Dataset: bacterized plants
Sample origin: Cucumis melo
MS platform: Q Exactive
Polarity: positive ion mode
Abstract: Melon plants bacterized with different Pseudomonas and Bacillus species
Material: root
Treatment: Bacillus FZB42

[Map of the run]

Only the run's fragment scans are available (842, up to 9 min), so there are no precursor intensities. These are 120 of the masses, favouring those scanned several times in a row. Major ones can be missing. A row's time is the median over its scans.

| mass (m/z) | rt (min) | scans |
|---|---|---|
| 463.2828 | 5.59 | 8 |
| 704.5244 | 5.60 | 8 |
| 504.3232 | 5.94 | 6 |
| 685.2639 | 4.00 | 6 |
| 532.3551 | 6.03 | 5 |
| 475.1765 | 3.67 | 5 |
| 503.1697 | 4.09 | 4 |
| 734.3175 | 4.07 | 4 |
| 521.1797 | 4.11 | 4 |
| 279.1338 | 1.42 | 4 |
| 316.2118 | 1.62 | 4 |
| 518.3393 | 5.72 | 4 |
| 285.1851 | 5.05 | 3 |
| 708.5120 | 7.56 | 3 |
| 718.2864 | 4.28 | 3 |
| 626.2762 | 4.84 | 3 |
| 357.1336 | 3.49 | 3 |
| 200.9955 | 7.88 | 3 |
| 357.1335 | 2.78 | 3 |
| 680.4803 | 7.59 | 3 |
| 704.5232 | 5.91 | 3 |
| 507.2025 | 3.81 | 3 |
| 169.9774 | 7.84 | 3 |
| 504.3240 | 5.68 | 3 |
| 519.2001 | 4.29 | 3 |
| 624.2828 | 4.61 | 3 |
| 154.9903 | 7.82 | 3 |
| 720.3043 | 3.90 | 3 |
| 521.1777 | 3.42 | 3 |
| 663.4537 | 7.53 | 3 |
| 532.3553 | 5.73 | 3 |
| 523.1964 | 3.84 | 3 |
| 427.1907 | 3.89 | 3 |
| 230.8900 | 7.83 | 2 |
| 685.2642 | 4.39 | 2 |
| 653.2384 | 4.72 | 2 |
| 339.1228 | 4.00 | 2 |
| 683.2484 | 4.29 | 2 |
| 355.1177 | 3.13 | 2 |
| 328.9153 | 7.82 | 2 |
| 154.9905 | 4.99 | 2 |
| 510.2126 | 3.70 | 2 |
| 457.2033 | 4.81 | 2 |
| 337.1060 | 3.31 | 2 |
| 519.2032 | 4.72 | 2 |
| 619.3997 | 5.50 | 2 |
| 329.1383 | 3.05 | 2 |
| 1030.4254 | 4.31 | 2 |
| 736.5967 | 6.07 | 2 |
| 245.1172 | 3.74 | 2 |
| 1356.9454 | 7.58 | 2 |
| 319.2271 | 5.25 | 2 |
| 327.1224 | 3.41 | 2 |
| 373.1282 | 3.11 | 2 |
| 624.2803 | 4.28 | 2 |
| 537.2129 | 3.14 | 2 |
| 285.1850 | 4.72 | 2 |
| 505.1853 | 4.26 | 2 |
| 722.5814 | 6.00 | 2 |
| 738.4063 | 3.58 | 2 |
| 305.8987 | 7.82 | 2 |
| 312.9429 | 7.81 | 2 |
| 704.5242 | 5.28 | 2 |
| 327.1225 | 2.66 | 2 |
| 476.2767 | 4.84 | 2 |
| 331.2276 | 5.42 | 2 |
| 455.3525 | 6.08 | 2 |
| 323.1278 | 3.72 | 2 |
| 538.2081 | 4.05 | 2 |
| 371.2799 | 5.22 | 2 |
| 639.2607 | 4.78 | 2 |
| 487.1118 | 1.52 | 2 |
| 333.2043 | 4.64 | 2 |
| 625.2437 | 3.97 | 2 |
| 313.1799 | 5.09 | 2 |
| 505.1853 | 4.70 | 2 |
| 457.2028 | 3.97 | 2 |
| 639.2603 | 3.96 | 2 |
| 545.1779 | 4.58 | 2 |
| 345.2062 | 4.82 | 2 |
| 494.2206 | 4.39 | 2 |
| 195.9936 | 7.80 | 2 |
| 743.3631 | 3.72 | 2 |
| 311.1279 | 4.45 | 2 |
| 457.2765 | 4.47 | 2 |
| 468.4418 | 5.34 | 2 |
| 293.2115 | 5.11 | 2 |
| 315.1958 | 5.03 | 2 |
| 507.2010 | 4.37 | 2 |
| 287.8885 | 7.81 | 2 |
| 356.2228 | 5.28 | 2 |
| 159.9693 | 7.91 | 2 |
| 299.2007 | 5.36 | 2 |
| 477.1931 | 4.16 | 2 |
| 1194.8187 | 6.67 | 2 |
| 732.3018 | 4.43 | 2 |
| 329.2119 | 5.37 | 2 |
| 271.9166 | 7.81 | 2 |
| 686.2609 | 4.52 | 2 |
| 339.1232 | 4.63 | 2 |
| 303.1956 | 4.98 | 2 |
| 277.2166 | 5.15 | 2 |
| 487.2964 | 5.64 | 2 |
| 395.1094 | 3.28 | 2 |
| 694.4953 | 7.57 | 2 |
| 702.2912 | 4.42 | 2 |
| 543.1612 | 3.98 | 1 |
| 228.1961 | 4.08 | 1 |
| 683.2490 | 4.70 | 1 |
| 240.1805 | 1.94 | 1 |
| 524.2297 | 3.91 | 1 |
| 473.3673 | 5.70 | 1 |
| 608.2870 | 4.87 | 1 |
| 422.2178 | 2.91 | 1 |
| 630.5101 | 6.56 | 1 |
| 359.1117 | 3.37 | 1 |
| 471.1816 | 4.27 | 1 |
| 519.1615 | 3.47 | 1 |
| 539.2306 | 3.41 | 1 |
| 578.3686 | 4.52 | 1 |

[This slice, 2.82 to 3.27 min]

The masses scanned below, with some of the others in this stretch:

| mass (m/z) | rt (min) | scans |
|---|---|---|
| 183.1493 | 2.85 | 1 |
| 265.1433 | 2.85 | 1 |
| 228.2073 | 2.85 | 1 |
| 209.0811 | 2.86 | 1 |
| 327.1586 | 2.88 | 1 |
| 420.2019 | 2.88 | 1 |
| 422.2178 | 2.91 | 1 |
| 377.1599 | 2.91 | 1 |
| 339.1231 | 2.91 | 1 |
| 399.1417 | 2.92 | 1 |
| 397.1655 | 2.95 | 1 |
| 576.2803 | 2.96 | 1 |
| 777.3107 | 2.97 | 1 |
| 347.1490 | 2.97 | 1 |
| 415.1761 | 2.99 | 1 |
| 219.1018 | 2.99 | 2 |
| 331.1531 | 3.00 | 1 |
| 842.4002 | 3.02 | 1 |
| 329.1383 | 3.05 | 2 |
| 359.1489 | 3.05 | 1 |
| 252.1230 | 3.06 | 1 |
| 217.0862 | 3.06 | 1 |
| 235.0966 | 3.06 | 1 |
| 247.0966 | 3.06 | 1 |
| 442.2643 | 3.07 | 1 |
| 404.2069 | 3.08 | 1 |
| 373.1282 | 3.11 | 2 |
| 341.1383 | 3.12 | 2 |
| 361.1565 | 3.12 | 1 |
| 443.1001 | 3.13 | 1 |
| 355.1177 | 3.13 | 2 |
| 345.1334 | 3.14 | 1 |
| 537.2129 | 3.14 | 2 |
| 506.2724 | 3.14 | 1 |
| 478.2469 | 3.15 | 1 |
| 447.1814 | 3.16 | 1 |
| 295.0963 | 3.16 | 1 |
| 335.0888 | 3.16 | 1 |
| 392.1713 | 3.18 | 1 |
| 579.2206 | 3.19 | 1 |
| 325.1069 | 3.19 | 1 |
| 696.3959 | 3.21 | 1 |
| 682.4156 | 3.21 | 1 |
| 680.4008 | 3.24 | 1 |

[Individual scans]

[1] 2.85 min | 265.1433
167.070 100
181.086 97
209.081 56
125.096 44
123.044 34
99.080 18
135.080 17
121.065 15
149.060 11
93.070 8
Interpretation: The ion is C15H21O4+.
Fragment ions:
- 209.081: C11H13O4+ (C4H8 lost)
- 181.086: C10H13O3+ (C5H8O lost)
- 167.070: C9H11O3+ (C6H10O lost)
- 149.060: C9H9O2+
- 135.080: C9H11O+
- 125.096: C8H13O+
- 123.044: C7H7O2+
- 121.065: C8H9O+
- 99.080: C6H11O+
- 93.070: C7H9+

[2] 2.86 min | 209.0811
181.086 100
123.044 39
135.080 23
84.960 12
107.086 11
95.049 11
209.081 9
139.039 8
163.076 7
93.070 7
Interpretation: The ion is C11H13O4+.
Fragment ions:
- 209.081: precursor
- 181.086: C10H13O3+ (CO lost)
- 163.076: C10H11O2+ (CH2O2 lost)
- 139.039: C7H7O3+ (C4H6O lost)
- 135.080: C9H11O+ (C2H2O3 lost)
- 123.044: C7H7O2+ (C4H6O2 lost)
- 107.086: C8H11+
- 95.049: C6H7O+
- 93.070: C7H9+

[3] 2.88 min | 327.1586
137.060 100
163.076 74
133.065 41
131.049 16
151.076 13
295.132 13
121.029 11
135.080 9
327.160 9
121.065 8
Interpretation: The ion is C20H23O4+.
Fragment ions:
- 327.160: precursor
- 295.132: C19H19O3+ (CH4O lost)
- 163.076: C10H11O2+
- 151.076: C9H11O2+
- 137.060: C8H9O2+
- 135.080: C9H11O+
- 133.065: C9H9O+
- 131.049: C9H7O+
- 121.065: C8H9O+
- 121.029: C7H5O2+

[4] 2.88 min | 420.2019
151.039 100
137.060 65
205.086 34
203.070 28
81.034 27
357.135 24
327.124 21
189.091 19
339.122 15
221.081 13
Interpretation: C22H30NO7+; most likely C22H26O7 as [M+NH4]+. No structure assigned. Class: Furanoid lignans.
Fragment ions:
- 357.135: C20H21O6+
- 339.122: C20H19O5+
- 327.124: C19H19O5+
- 221.081: C12H13O4+
- 205.086: C12H13O3+
- 203.070: C12H11O3+
- 189.091: C12H13O2+
- 151.039: C8H7O3+
- 137.060: C8H9O2+
- 81.034: C5H5O+

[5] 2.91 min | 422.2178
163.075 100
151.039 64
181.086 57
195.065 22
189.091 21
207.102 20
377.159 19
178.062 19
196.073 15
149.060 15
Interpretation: C22H32NO7+; most likely C22H28O7 as [M+NH4]+. No structure assigned.
Fragment ions:
- 377.159: C20H25O7+ (C2H7N lost)
- 207.102: C12H15O3+
- 196.073: C10H12O4+•
- 195.065: C10H11O4+
- 189.091: C12H13O2+
- 181.086: C10H13O3+
- 178.062: C10H10O3+•
- 163.075: C10H11O2+
- 151.039: C8H7O3+
- 149.060: C9H9O2+

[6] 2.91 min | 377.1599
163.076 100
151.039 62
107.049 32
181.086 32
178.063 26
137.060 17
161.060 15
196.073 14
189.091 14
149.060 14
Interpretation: The ion is C20H25O7+.
Fragment ions:
- 196.073: C10H12O4+•
- 189.091: C12H13O2+
- 181.086: C10H13O3+
- 178.063: C10H10O3+•
- 163.076: C10H11O2+
- 161.060: C10H9O2+
- 151.039: C8H7O3+
- 149.060: C9H9O2+
- 137.060: C8H9O2+
- 107.049: C7H7O+

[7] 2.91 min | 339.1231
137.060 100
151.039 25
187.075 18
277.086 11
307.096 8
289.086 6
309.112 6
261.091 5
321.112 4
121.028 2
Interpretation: The ion is C20H19O5+. Class: Furanoid lignans.
Fragment ions:
- 309.112: C19H17O4+ (CH2O lost)
- 307.096: C19H15O4+ (CH4O lost)
- 289.086: C19H13O3+
- 277.086: C18H13O3+ (C2H6O2 lost)
- 261.091: C18H13O2+ (C2H6O3 lost)
- 187.075: C12H11O2+
- 151.039: C8H7O3+
- 137.060: C8H9O2+

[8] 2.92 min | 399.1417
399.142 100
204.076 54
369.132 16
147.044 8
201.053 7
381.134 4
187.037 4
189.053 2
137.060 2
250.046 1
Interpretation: C20H24NaO7+; most likely C20H24O7 as [M+Na]+. No structure assigned.
Structure candidates for C20H24O7 [M+Na]+, most likely first:
- COc1cc(C(=O)C(CO)Oc2ccc(CCCO)cc2OC)ccc1O (in silico) (21%)
- none of these (79%)
Fragment ions:
- 399.142: precursor
- 369.132: C19H22NaO6+ (CH2O lost)
- 204.076: C10H13NaO3+•
- 201.053: C10H10NaO3+
- 187.037: C9H8NaO3+
- 147.044: C9H7O2+

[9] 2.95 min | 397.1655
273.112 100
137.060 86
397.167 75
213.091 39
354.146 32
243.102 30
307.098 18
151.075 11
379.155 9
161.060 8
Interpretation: The ion is C23H25O6+.
Fragment ions:
- 397.167: precursor
- 379.155: C23H23O5+ (H2O lost)
- 354.146: C21H22O5+•
- 307.098: C19H15O4+ (C4H10O2 lost)
- 273.112: C16H17O4+
- 243.102: C15H15O3+
- 213.091: C14H13O2+
- 161.060: C10H9O2+
- 151.075: C9H11O2+
- 137.060: C8H9O2+

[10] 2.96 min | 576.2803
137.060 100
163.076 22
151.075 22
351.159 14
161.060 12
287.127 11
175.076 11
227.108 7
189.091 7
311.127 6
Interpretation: [M+NH4]+ of C30H38O10; a weak lead is COc1cc(CC(CO)C(CO)Cc2ccc(OC(CO)C(O)c3ccc(O)c(OC)c3)c(OC)c2)ccc1O or something close to it. Class: Dibenzylbutane lignans.
Structure candidates for C30H38O10 [M+NH4]+, most likely first:
- COc1cc(CC(CO)C(CO)Cc2ccc(OC(CO)C(O)c3ccc(O)c(OC)c3)c(OC)c2)ccc1O (33%)
- none of these (67%)
Fragment ions:
- 351.159: C22H23O4+
- 311.127: C19H19O4+
- 287.127: C17H19O4+
- 189.091: C12H13O2+
- 175.076: C11H11O2+
- 163.076: C10H11O2+
- 161.060: C10H9O2+
- 151.075: C9H11O2+
- 137.060: C8H9O2+

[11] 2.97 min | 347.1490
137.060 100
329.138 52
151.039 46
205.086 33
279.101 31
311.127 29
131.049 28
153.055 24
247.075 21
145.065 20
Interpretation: The ion is C19H23O6+.
Fragment ions:
- 329.138: C19H21O5+ (H2O lost)
- 311.127: C19H19O4+ (2 H2O lost)
- 279.101: C18H15O3+
- 247.075: C17H11O2+
- 205.086: C12H13O3+
- 153.055: C8H9O3+
- 151.039: C8H7O3+
- 145.065: C10H9O+
- 137.060: C8H9O2+
- 131.049: C9H7O+

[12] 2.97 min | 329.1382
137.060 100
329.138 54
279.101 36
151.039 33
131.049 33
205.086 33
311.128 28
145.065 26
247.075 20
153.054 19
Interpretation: The ion is C19H21O5+.
Fragment ions:
- 329.138: precursor
- 311.128: C19H19O4+ (H2O lost)
- 279.101: C18H15O3+
- 247.075: C17H11O2+
- 205.086: C12H13O3+
- 153.054: C8H9O3+
- 151.039: C8H7O3+
- 145.065: C10H9O+
- 137.060: C8H9O2+
- 131.049: C9H7O+

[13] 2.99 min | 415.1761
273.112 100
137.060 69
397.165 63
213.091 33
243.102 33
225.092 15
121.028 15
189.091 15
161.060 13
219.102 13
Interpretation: C23H27O7+; most likely C23H26O7 as [M+H]+. No structure assigned.
Fragment ions:
- 397.165: C23H25O6+ (H2O lost)
- 273.112: C16H17O4+
- 243.102: C15H15O3+
- 225.092: C15H13O2+
- 219.102: C13H15O3+
- 213.091: C14H13O2+
- 189.091: C12H13O2+
- 161.060: C10H9O2+
- 137.060: C8H9O2+
- 121.028: C7H5O2+

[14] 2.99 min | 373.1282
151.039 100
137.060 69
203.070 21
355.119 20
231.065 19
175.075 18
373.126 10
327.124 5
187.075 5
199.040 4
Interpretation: C20H21O7+; most likely C20H20O7 as [M+H]+. No structure assigned.
Fragment ions:
- 373.126: precursor
- 355.119: C20H19O6+ (H2O lost)
- 327.124: C19H19O5+ (CH2O2 lost)
- 231.065: C13H11O4+
- 203.070: C12H11O3+
- 199.040: C12H7O3+
- 187.075: C12H11O2+
- 175.075: C11H11O2+
- 151.039: C8H7O3+
- 137.060: C8H9O2+

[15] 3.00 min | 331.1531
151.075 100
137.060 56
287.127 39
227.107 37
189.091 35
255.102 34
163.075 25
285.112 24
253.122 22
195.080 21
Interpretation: The ion is C19H23O5+.
Fragment ions:
- 287.127: C17H19O4+ (C2H4O lost)
- 285.112: C17H17O4+ (C2H6O lost)
- 255.102: C16H15O3+ (C3H8O2 lost)
- 253.122: C17H17O2+ (C2H6O3 lost)
- 227.107: C15H15O2+
- 195.080: C14H11O+
- 189.091: C12H13O2+
- 163.075: C10H11O2+
- 151.075: C9H11O2+
- 137.060: C8H9O2+

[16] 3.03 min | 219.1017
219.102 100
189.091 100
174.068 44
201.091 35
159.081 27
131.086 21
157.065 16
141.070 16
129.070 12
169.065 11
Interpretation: The ion is C13H15O3+.
Fragment ions:
- 219.102: precursor
- 201.091: C13H13O2+ (H2O lost)
- 189.091: C12H13O2+ (CH2O lost)
- 174.068: C11H10O2+•
- 169.065: C12H9O+
- 159.081: C11H11O+ (C2H4O2 lost)
- 157.065: C11H9O+ (C2H6O2 lost)
- 141.070: C11H9+ (C2H6O3 lost)
- 131.086: C10H11+ (C3H4O3 lost)
- 129.070: C10H9+ (C3H6O3 lost)

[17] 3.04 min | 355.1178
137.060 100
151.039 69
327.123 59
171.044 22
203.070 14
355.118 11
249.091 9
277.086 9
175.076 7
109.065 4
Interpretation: Appears at about the same time as scan 14, and the two masses fit one molecule, C20H20O7, as [M+H]+ there and [M+H-H2O]+ here. So this ion is probably C20H19O6+.
Fragment ions:
- 355.118: precursor
- 327.123: C19H19O5+ (CO lost)
- 277.086: C18H13O3+ (C2H6O3 lost)
- 249.091: C17H13O2+
- 203.070: C12H11O3+
- 175.076: C11H11O2+
- 171.044: C11H7O2+
- 151.039: C8H7O3+
- 137.060: C8H9O2+
- 109.065: C7H9O+

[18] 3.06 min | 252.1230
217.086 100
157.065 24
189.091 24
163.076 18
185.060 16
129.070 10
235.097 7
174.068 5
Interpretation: The ion is C13H18NO4+.
Fragment ions:
- 235.097: C13H15O4+ (NH3 lost)
- 217.086: C13H13O3+ (H2O + NH3 lost)
- 189.091: C12H13O2+ (CH5NO2 lost)
- 185.060: C12H9O2+
- 163.076: C10H11O2+ (C3H7NO2 lost)
- 157.065: C11H9O+
- 129.070: C10H9+

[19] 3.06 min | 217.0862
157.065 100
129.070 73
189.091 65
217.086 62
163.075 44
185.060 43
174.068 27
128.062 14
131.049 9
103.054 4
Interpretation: The ion is C13H13O3+.
Fragment ions:
- 217.086: precursor
- 189.091: C12H13O2+ (CO lost)
- 185.060: C12H9O2+ (CH4O lost)
- 174.068: C11H10O2+•
- 163.075: C10H11O2+ (C3H2O lost)
- 157.065: C11H9O+ (C2H4O2 lost)
- 131.049: C9H7O+ (C4H6O2 lost)
- 129.070: C10H9+ (C3H4O3 lost)
- 128.062: C10H8+•

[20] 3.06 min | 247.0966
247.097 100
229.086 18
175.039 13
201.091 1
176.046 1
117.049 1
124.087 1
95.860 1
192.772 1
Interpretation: [M+H]+ of C14H14O4; best candidate, uncertain: Marmesin, CC(C)(O)C1Cc2cc3ccc(=O)oc3cc2O1. Class: Coumarins and derivatives.
Structure candidates for C14H14O4 [M+H]+, most likely first:
- Marmesin, CC(C)(O)C1Cc2cc3ccc(=O)oc3cc2O1 (59%)
- Aegelinol, CC1(C)Oc2cc3oc(=O)ccc3cc2CC1O (7%)
- CC1(C)Oc2ccc3oc(=O)ccc3c2CC1O (3%)
- none of these (31%)
Fragment ions:
- 247.097: precursor
- 229.086: C14H13O3+ (H2O lost)
- 201.091: C13H13O2+ (CH2O2 lost)
- 175.039: C10H7O3+ (C4H8O lost)

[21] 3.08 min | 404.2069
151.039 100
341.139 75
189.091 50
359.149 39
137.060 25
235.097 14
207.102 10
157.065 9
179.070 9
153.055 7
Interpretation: Tentative composition C22H30NO6+.
Fragment ions:
- 359.149: C20H23O6+ (C2H7N lost)
- 341.139: C20H21O5+
- 235.097: C13H15O4+
- 207.102: C12H15O3+
- 189.091: C12H13O2+
- 179.070: C10H11O3+
- 157.065: C11H9O+
- 153.055: C8H9O3+
- 151.039: C8H7O3+
- 137.060: C8H9O2+

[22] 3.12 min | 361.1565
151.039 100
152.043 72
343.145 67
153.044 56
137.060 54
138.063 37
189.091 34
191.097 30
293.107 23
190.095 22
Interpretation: C19H22FN2O4+; most likely C19H21FN2O4 as [M+H]+. No structure assigned. Class: Benzene and substituted derivatives.
Structure candidates for C19H21FN2O4 [M+H]+, most likely first:
- nadifloxacin, CC1CCc2c(N3CCC(O)CC3)c(F)cc3c(=O)c(C(=O)O)cn1c23 (35%)
- none of these (65%)
Fragment ions:
- 343.145: C19H20FN2O3+ (H2O lost)
- 293.107: C15H16FNO4+•
- 191.097: C11H12FN2+
- 151.039: C8H7O3+
- 137.060: C8H9O2+

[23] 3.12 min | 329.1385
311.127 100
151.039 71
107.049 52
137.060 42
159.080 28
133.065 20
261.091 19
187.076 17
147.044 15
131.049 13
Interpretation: The ion is C19H21O5+.
Fragment ions:
- 311.127: C19H19O4+ (H2O lost)
- 261.091: C18H13O2+
- 187.076: C12H11O2+
- 159.080: C11H11O+
- 151.039: C8H7O3+
- 147.044: C9H7O2+
- 137.060: C8H9O2+
- 133.065: C9H9O+
- 131.049: C9H7O+
- 107.049: C7H7O+

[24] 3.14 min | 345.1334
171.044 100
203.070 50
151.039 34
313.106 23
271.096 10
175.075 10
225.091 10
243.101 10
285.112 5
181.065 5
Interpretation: C19H21O6+; most likely C19H20O6 as [M+H]+. No structure assigned.
Fragment ions:
- 313.106: C18H17O5+ (CH4O lost)
- 285.112: C17H17O4+ (C2H4O2 lost)
- 271.096: C16H15O4+ (C3H6O2 lost)
- 243.101: C15H15O3+
- 225.091: C15H13O2+
- 203.070: C12H11O3+
- 181.065: C13H9O+
- 175.075: C11H11O2+
- 171.044: C11H7O2+
- 151.039: C8H7O3+

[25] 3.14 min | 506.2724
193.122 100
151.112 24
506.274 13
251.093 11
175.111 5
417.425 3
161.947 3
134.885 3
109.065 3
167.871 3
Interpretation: By mass alone: 151.112 C10H15O+. Formula candidates: C25H41NNaO8+ 0.40; C20H45NO11P+ 0.30. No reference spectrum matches.

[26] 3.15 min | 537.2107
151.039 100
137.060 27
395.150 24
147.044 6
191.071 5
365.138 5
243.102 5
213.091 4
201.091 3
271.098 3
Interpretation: C30H33O9+; most likely C30H32O9 as [M+H]+. No structure assigned.
Fragment ions:
- 395.150: C23H23O6+
- 365.138: C22H21O5+
- 243.102: C15H15O3+
- 213.091: C14H13O2+
- 191.071: C11H11O3+
- 151.039: C8H7O3+
- 147.044: C9H7O2+
- 137.060: C8H9O2+

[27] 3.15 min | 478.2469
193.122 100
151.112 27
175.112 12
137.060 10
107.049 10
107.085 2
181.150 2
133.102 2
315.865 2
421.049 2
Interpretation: By mass alone: 151.112 C10H15O+, 107.049 C7H7O+. No confident formula. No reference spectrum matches.

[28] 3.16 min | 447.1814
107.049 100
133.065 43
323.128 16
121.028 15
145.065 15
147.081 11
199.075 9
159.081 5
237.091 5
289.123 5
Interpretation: Tentative composition C27H27O6+.
Fragment ions:
- 323.128: C20H19O4+
- 289.123: C20H17O2+
- 237.091: C16H13O2+
- 199.075: C13H11O2+
- 159.081: C11H11O+
- 147.081: C10H11O+
- 145.065: C10H9O+
- 133.065: C9H9O+
- 121.028: C7H5O2+
- 107.049: C7H7O+

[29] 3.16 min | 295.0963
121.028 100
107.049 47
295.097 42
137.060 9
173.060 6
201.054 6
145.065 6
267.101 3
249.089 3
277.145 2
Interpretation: The ion is C18H15O4+.
Fragment ions:
- 295.097: precursor
- 201.054: C12H9O3+ (C6H6O lost)
- 173.060: C11H9O2+
- 145.065: C10H9O+
- 137.060: C8H9O2+
- 121.028: C7H5O2+
- 107.049: C7H7O+

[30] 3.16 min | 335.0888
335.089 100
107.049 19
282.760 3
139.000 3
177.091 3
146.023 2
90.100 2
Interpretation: Formula candidates: C16H19N2O2S2+ 0.64. If right, neutral C16H18N2O2S2, [M+H]+. If C16H19N2O2S2+: peaks explained: 177.091 C11H13O2+, 139.000 C2H7N2OS2+, 107.049 C7H7O+. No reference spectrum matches.

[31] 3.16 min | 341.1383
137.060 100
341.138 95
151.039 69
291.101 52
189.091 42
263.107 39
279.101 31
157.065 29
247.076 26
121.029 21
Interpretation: The ion is C20H21O5+.
Fragment ions:
- 341.138: precursor
- 291.101: C19H15O3+
- 279.101: C18H15O3+ (C2H6O2 lost)
- 263.107: C18H15O2+ (C2H6O3 lost)
- 247.076: C17H11O2+
- 189.091: C12H13O2+
- 157.065: C11H9O+
- 151.039: C8H7O3+
- 137.060: C8H9O2+
- 121.029: C7H5O2+

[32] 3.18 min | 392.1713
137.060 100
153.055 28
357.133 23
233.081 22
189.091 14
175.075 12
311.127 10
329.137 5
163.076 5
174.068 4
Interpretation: Formula C20H22O7, ion [M+NH4]+. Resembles Nortrachelogenin (COc1cc(CC2COC(=O)C2(O)Cc2ccc(O)c(OC)c2)ccc1O) but not peak for peak; possibly an isomer.
Fragment ions:
- 357.133: C20H21O6+ (H2O + NH3 lost)
- 311.127: C19H19O4+
- 233.081: C13H13O4+
- 189.091: C12H13O2+
- 175.075: C11H11O2+
- 163.076: C10H11O2+
- 137.060: C8H9O2+

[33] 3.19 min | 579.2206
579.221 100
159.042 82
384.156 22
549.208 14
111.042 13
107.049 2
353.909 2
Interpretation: Mass differences fit CH2O to 549.208. Formula candidates: C30H36NaO10+ 0.63. If right, neutral C30H36O10, [M+Na]+. If C30H36NaO10+: assigned ions: 549.208 C29H34NaO9+, 159.042 C8H8NaO2+, 111.042 C4H8NaO2+. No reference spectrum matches.

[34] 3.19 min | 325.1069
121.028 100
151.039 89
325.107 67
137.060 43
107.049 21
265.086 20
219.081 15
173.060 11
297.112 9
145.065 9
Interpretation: The ion is C19H17O5+.
Fragment ions:
- 325.107: precursor
- 297.112: C18H17O4+ (CO lost)
- 265.086: C17H13O3+ (C2H4O2 lost)
- 219.081: C16H11O+
- 173.060: C11H9O2+
- 151.039: C8H7O3+
- 145.065: C10H9O+
- 137.060: C8H9O2+
- 121.028: C7H5O2+
- 107.049: C7H7O+

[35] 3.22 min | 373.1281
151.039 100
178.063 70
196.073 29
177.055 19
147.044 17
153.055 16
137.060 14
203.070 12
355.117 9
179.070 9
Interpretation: C20H21O7+; most likely C20H20O7 as [M+H]+. No structure assigned.
Structure candidates for C20H20O7 [M+H]+, most likely first:
- COc1cc(C(=O)C(CO)Oc2ccc(C=CC=O)cc2OC)ccc1O (in silico) (18%)
- none of these (82%)
Fragment ions:
- 355.117: C20H19O6+ (H2O lost)
- 203.070: C12H11O3+
- 196.073: C10H12O4+•
- 179.070: C10H11O3+
- 178.063: C10H10O3+•
- 177.055: C10H9O3+
- 153.055: C8H9O3+
- 151.039: C8H7O3+
- 147.044: C9H7O2+
- 137.060: C8H9O2+

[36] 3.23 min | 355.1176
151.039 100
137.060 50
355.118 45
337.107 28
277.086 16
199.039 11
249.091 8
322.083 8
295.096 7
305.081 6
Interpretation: This mass peaks at the same time as that of scan 14, and the two masses fit one molecule, C20H20O7, as [M+H]+ there and [M+H-H2O]+ here. So this ion is probably C20H19O6+.
Structure candidates, most likely first:
- COc1cc(C2Oc3c(OC)cc(C=CC=O)cc3C2C=O)ccc1O as [M+H]+ (19%)
- COc1cc(C=C(C=O)C(C=O)=Cc2ccc(O)c(OC)c2)ccc1O as [M+H]+ (8%)
- COc1cc(C2OC(=O)C3C(c4ccc(O)c(OC)c4)OCC23)ccc1O as [M+H-H2O]+ (4%)
- COc1cc(C(=O)C2COCC2C(=O)c2ccc(O)c(OC)c2)ccc1O as [M+H-H2O]+ (3%)
- Preussidone, COc1cc(C2=CC(=O)C(C)(c3ccc(O)c(OC)c3)C2=O)ccc1O as [M+H]+ (3%)
- none of these (63%)
Fragment ions:
- 355.118: precursor
- 337.107: C20H17O5+ (H2O lost)
- 305.081: C19H13O4+
- 295.096: C18H15O4+ (C2H4O2 lost)
- 277.086: C18H13O3+ (C2H6O3 lost)
- 249.091: C17H13O2+
- 199.039: C12H7O3+
- 151.039: C8H7O3+
- 137.060: C8H9O2+

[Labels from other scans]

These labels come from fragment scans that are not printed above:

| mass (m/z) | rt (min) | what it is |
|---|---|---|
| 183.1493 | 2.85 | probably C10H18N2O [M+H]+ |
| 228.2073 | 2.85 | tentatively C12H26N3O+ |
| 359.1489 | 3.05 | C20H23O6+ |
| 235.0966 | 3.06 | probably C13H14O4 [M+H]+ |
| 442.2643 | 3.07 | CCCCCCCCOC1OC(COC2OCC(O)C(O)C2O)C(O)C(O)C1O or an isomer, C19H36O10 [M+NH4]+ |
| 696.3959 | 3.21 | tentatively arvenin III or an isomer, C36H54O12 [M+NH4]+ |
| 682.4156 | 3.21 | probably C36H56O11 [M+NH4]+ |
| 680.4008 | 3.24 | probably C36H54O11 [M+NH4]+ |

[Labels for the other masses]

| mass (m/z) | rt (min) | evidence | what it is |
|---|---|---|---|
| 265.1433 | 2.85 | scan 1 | C15H21O4+ |
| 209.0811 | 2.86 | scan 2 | C11H13O4+ |
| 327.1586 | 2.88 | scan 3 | C20H23O4+ |
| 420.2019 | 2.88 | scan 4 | probably C22H26O7 [M+NH4]+ |
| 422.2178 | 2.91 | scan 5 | probably C22H28O7 [M+NH4]+ |
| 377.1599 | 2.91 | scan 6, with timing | probably [M+H]+ of the molecule that gives 399.1417 (C20H24O7) |
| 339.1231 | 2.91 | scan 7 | C20H19O5+ |
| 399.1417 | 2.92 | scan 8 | probably C20H24O7 [M+Na]+ |
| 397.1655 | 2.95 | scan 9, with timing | probably [M+H-H2O]+ of the molecule that gives 415.1761 (C23H26O7) |
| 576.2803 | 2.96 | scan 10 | tentatively COc1cc(CC(CO)C(CO)Cc2ccc(OC(CO)C(O)c3ccc(O)c(OC)c3)c(OC)c2)ccc1O or an isomer, C30H38O10 [M+NH4]+ |
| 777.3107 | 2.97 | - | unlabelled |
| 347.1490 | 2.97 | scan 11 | C19H23O6+ |
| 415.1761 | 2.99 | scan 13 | probably C23H26O7 [M+H]+ |
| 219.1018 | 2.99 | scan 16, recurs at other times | C13H15O3+ (perhaps background, or a peak's tail) |
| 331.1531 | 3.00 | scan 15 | C19H23O5+ |
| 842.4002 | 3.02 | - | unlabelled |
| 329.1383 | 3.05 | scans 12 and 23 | C19H21O5+ |
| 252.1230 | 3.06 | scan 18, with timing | probably [M+NH4]+ of the molecule that gives 235.0966 (C13H14O4) |
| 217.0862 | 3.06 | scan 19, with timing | probably [M+H-H2O]+ of the molecule that gives 235.0966 (C13H14O4) |
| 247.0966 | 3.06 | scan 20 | tentatively Marmesin, C14H14O4 [M+H]+ |
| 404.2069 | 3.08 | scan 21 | tentatively C22H30NO6+ |
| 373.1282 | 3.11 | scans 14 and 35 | probably C20H20O7 [M+H]+ |
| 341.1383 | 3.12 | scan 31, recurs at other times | C20H21O5+ (perhaps background, or a peak's tail) |
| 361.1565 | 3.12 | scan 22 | probably C19H21FN2O4 [M+H]+ |
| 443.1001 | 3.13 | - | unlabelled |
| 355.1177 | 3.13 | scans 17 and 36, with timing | probably [M+H-H2O]+ of the molecule that gives 373.1282 (C20H20O7) |
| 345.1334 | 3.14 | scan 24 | probably C19H20O6 [M+H]+ |
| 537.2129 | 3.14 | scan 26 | probably C30H32O9 [M+H]+ |
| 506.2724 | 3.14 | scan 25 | unlabelled |
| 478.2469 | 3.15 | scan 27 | unlabelled |
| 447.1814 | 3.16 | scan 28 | tentatively C27H27O6+ |
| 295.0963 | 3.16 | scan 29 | C18H15O4+ |
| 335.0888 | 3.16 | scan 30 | unlabelled |
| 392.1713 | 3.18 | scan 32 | tentatively Nortrachelogenin or an isomer, C20H22O7 [M+NH4]+ |
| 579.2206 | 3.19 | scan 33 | unlabelled |
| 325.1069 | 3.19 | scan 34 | C19H17O5+ |

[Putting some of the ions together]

- At 2.92 min, 2 masses probably come from one molecule, C20H24O7: 399.1417 [M+Na]+ and 377.1599 [M+H]+.
- At 2.99 min, 2 masses probably come from one molecule, C23H26O7: 415.1761 [M+H]+ and 397.1655 [M+H-H2O]+.
- At 3.06 min, 3 masses probably come from one molecule, C13H14O4: 235.0966 [M+H]+, 252.1230 [M+NH4]+ and 217.0862 [M+H-H2O]+.
- At 3.11 min, 2 masses probably come from one molecule, C20H20O7: 373.1282 [M+H]+ and 355.1177 [M+H-H2O]+.